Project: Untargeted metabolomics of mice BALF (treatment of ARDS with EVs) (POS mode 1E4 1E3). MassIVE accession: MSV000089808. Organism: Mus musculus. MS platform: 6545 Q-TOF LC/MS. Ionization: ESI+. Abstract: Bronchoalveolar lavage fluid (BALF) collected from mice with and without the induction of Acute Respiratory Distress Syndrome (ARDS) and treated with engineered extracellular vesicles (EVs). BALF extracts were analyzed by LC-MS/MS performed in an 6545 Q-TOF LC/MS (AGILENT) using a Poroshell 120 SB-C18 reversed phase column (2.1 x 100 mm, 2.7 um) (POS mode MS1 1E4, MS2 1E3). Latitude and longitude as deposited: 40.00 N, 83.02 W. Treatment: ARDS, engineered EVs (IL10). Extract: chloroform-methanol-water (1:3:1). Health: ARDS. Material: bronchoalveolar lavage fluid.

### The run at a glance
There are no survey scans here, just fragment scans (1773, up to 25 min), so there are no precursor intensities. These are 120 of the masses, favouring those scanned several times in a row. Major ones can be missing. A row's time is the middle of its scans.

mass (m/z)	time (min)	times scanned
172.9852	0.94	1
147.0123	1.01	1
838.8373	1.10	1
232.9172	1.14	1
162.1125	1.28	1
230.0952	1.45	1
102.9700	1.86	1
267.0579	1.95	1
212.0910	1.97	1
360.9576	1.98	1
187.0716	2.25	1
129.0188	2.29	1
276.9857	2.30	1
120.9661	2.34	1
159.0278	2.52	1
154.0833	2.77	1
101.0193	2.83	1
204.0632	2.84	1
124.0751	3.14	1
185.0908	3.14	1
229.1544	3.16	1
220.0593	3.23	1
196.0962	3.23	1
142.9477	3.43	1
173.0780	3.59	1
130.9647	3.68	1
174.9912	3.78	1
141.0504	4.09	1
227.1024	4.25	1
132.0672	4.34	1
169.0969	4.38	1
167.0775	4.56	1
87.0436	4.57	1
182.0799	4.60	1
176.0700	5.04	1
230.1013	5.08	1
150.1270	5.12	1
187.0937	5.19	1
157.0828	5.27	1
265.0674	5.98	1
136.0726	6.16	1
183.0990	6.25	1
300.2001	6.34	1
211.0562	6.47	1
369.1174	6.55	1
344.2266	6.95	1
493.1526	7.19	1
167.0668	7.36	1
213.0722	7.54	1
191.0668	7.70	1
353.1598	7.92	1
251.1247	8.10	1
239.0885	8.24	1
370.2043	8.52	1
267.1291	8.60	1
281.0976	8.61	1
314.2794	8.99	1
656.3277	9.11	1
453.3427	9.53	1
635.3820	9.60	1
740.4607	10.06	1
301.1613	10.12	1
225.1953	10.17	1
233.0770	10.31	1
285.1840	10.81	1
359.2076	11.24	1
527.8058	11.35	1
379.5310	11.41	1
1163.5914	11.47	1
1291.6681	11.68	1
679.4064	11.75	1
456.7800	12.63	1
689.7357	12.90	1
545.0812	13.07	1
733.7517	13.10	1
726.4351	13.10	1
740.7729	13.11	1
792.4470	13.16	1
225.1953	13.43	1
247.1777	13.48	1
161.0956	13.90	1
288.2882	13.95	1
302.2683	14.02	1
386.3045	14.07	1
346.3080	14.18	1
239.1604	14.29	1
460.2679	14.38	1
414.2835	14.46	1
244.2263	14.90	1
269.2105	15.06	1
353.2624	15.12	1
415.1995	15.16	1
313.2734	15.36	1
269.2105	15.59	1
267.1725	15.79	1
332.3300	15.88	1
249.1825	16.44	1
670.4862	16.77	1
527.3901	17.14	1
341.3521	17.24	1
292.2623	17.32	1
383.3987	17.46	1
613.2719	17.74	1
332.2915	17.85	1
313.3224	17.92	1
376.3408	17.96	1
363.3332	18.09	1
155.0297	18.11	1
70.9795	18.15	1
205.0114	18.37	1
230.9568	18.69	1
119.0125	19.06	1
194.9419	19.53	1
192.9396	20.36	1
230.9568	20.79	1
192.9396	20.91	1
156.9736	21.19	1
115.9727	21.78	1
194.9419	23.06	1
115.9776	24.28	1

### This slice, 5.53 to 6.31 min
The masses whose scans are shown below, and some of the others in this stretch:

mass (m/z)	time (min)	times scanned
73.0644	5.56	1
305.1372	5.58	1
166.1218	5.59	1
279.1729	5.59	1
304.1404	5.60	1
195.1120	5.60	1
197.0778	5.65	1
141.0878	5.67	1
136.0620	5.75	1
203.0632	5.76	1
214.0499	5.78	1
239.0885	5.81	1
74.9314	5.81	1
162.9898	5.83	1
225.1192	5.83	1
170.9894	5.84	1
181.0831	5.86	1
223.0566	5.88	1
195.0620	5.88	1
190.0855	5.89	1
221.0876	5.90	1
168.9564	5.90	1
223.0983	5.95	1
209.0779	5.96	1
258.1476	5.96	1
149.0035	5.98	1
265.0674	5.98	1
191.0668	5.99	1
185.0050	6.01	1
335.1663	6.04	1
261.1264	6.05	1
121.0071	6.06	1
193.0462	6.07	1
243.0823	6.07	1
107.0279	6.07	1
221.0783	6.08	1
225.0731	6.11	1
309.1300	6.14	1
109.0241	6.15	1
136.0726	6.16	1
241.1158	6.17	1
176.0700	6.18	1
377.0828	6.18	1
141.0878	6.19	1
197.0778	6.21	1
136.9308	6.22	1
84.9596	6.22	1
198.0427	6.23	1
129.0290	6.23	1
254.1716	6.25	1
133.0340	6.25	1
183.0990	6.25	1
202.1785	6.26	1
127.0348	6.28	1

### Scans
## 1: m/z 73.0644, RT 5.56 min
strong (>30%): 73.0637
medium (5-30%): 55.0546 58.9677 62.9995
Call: Ion C4H9O+, likely [M+H]+ of C4H8O; structure open.

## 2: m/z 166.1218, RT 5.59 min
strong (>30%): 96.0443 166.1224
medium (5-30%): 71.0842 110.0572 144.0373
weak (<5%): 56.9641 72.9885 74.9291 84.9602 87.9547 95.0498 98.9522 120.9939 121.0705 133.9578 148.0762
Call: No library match. Ranked ion formulas (unconfirmed): C10H16NO+, score 0.71. Top candidate: [M+H]+ of C10H15NO. Under C10H16NO+: fragments: 96.0443 C5H6NO+, 95.0498 C6H7O+, 71.0842 C5H11+.

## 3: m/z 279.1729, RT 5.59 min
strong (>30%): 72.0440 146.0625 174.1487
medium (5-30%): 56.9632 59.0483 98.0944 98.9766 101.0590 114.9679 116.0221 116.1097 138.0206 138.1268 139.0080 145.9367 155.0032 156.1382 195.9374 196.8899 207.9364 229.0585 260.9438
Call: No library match. Ranked ion formulas (unconfirmed): C12H27N2O3S+, score 0.28.

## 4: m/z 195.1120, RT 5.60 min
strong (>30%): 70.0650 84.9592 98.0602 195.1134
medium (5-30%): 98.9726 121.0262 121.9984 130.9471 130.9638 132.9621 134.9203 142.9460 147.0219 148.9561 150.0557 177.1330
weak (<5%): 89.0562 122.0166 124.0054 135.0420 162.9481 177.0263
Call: Tentative composition C10H15N2O2+.

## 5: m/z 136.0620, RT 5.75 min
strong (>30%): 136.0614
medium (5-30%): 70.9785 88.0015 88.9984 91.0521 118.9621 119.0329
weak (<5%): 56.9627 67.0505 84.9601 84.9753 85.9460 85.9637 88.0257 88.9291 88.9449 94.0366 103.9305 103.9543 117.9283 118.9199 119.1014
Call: Tentative composition C5H6N5+.

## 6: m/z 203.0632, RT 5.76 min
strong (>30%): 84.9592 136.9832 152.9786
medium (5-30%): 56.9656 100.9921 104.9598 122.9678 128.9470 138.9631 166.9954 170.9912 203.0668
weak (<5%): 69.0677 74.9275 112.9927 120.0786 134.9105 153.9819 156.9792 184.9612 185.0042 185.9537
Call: Probably not a sample metabolite as such: calcium adduct ion, CaC5H15N4S+.

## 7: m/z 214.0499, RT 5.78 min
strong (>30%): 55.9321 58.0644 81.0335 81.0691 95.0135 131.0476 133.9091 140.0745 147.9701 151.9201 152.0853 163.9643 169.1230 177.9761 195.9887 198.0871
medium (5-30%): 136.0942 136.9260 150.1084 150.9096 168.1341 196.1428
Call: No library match. No formula scored well.

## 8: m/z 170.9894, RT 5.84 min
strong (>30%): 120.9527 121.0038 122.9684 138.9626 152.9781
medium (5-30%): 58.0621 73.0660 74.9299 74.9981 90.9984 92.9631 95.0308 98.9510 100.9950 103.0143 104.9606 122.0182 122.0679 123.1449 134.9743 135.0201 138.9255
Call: Reads as inorganic or metal-containing ion.

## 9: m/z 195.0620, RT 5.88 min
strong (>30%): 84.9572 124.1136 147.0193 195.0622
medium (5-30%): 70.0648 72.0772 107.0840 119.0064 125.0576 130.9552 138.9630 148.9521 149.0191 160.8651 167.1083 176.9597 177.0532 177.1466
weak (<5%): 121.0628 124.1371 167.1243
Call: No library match. No formula scored well. Neutral losses: C2H6O to 149.0191.

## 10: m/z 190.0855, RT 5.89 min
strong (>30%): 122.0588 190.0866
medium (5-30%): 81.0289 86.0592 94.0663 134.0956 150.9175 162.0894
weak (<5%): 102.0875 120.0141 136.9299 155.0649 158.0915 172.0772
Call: Ion C11H12NO2+, likely [M+H]+ of C11H11NO2; structure open.
Peaks:
m/z 190.0866 C11H12NO2+ (precursor)
m/z 134.0956 C9H12N+
m/z 122.0588 C7H8NO+
m/z 86.0592 C4H8NO+

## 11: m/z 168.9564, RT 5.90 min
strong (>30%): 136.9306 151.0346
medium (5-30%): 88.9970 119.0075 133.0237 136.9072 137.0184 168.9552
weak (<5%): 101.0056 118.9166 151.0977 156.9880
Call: Reads as inorganic or metal-containing ion. A better scan would help confirm this.

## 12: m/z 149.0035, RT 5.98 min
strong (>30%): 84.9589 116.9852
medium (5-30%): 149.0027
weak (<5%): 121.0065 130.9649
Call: Reads as inorganic or metal-containing ion.

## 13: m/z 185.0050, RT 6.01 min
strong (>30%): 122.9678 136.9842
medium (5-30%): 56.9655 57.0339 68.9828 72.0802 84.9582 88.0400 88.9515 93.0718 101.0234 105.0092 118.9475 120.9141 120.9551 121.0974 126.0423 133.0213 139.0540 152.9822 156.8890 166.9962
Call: Reads as inorganic or metal-containing ion. A better scan would help confirm this.

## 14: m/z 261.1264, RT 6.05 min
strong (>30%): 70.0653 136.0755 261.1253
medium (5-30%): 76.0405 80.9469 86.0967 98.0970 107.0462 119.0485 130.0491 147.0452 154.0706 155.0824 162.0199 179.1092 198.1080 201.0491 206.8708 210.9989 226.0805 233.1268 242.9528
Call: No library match. No formula scored well.

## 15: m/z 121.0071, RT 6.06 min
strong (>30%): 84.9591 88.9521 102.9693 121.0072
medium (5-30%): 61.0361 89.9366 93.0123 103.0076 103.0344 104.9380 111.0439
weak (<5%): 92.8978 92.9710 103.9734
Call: Reads as inorganic or metal-containing ion.

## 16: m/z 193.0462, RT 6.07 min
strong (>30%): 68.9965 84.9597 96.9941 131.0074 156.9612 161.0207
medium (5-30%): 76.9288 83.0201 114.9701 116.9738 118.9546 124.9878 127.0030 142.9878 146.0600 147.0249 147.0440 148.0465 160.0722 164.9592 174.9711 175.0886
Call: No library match. No formula scored well. Neutral losses: CH4O to 161.0207.

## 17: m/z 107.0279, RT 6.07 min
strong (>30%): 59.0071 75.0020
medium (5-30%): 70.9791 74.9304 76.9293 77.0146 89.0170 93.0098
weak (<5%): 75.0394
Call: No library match. No formula scored well. Neutral losses: H2O to 89.0170, CH4O to 75.0020.

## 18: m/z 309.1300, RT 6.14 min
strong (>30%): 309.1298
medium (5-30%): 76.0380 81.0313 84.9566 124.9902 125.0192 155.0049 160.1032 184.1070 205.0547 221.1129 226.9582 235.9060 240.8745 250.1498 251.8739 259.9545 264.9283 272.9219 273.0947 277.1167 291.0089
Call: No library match. No formula scored well.

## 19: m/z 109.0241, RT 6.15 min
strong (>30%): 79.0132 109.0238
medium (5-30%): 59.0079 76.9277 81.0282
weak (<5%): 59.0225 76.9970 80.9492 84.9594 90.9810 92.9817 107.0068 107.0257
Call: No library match. No formula scored well. Neutral losses: CO to 81.0282, CH2O to 79.0132, CH4O to 76.9970.

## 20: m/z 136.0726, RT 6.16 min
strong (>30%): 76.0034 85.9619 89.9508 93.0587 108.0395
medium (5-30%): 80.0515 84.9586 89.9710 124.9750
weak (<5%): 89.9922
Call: The ion is C6H11NNaO+. Another ion of the same compound would help confirm this. Some main peaks are unassigned, so the spectrum may be mixed.

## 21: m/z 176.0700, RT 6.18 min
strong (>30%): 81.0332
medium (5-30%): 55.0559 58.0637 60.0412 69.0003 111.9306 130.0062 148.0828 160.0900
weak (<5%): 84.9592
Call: Tentative composition C10H10NO2+.

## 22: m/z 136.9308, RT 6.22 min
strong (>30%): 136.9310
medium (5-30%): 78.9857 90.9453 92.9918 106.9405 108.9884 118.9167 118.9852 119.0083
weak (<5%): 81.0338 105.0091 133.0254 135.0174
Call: Reads as inorganic or metal-containing ion. A better scan would help confirm this.

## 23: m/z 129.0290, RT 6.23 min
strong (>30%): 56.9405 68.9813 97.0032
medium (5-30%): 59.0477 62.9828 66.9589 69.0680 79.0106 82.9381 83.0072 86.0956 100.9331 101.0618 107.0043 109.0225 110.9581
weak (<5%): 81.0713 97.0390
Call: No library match. No formula scored well. Neutral losses: HF to 109.0225, CH4O to 97.0032.

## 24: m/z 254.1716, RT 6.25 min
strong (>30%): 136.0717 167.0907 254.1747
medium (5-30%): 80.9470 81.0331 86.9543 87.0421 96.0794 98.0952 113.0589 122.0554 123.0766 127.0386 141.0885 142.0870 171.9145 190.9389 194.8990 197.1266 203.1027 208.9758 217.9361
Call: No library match. No formula scored well.

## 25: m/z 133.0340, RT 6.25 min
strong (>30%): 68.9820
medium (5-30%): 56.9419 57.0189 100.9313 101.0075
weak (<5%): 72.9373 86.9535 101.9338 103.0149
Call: Probably not a sample metabolite as such: magnesium adduct ion, MgC3H9O4+.

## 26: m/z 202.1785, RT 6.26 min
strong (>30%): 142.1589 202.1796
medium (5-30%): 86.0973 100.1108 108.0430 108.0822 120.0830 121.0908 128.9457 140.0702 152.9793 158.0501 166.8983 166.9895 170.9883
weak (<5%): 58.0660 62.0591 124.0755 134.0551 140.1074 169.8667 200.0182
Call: Ion C11H24NO2+, likely [M+H]+ of C11H23NO2; structure open.
Peaks:
m/z 202.1796 C11H24NO2+ (precursor)
m/z 142.1589 C9H20N+
m/z 140.1074 C8H14NO+
m/z 100.1108 C6H14N+
m/z 86.0973 C5H12N+
m/z 62.0591 C2H8NO+
m/z 58.0660 C3H8N+
Possible structures for C11H23NO2 [M+H]+ (probability):
0.15 methyl 2-(butylamino)-3-methylpentanoate, CCCCNC(C(=O)OC)C(C)CC
0.85 something else

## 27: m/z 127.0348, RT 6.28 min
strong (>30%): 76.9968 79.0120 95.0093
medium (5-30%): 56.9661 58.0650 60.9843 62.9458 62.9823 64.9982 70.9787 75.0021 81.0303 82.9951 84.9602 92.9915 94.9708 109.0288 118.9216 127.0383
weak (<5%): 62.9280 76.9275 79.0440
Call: Probably not a sample metabolite as such: magnesium adduct ion, MgC3H7N2O2+.

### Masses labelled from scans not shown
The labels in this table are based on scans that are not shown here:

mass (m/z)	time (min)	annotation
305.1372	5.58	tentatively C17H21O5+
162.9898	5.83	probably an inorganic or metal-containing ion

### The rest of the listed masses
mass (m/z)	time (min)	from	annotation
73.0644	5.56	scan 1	probably C4H8O [M+H]+
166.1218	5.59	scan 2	unassigned
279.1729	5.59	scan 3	unassigned
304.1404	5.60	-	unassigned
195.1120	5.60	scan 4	tentatively C10H15N2O2+
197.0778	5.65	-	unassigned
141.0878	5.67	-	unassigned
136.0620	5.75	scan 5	tentatively C5H6N5+
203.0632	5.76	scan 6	probably a calcium adduct ion
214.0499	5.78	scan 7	unassigned
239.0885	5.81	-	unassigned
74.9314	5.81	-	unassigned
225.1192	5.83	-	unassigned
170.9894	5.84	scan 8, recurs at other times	probably an inorganic or metal-containing ion (perhaps background, or a peak's tail)
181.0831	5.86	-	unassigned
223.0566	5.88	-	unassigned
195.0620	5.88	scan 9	unassigned
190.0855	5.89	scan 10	probably C11H11NO2 [M+H]+
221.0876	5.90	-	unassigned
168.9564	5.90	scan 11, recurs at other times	probably an inorganic or metal-containing ion (perhaps background, or a peak's tail)
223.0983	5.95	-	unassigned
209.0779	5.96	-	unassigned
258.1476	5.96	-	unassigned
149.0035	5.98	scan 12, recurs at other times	probably an inorganic or metal-containing ion (perhaps background, or a peak's tail)
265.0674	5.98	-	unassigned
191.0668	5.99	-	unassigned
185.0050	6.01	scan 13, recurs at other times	probably an inorganic or metal-containing ion (perhaps background, or a peak's tail)
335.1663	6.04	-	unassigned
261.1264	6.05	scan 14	unassigned
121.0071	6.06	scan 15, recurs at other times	probably an inorganic or metal-containing ion (perhaps background, or a peak's tail)
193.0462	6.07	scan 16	unassigned
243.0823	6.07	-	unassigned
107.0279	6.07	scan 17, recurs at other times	unassigned (perhaps background, or a peak's tail)
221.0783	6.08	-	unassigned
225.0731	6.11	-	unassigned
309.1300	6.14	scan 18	unassigned
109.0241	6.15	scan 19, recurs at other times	unassigned (perhaps background, or a peak's tail)
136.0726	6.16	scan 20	probably C6H11NNaO+ (the spectrum may be mixed)
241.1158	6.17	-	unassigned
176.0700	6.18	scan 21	tentatively C10H10NO2+
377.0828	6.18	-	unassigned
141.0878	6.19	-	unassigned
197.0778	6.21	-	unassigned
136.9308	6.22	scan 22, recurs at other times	probably an inorganic or metal-containing ion (perhaps background, or a peak's tail)
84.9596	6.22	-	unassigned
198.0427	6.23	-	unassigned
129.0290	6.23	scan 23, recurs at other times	unassigned (perhaps background, or a peak's tail)
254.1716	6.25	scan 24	unassigned
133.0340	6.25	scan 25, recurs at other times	probably a magnesium adduct ion (perhaps background, or a peak's tail)
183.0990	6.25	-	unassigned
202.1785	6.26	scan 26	probably C11H23NO2 [M+H]+
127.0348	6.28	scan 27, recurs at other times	probably a magnesium adduct ion (perhaps background, or a peak's tail)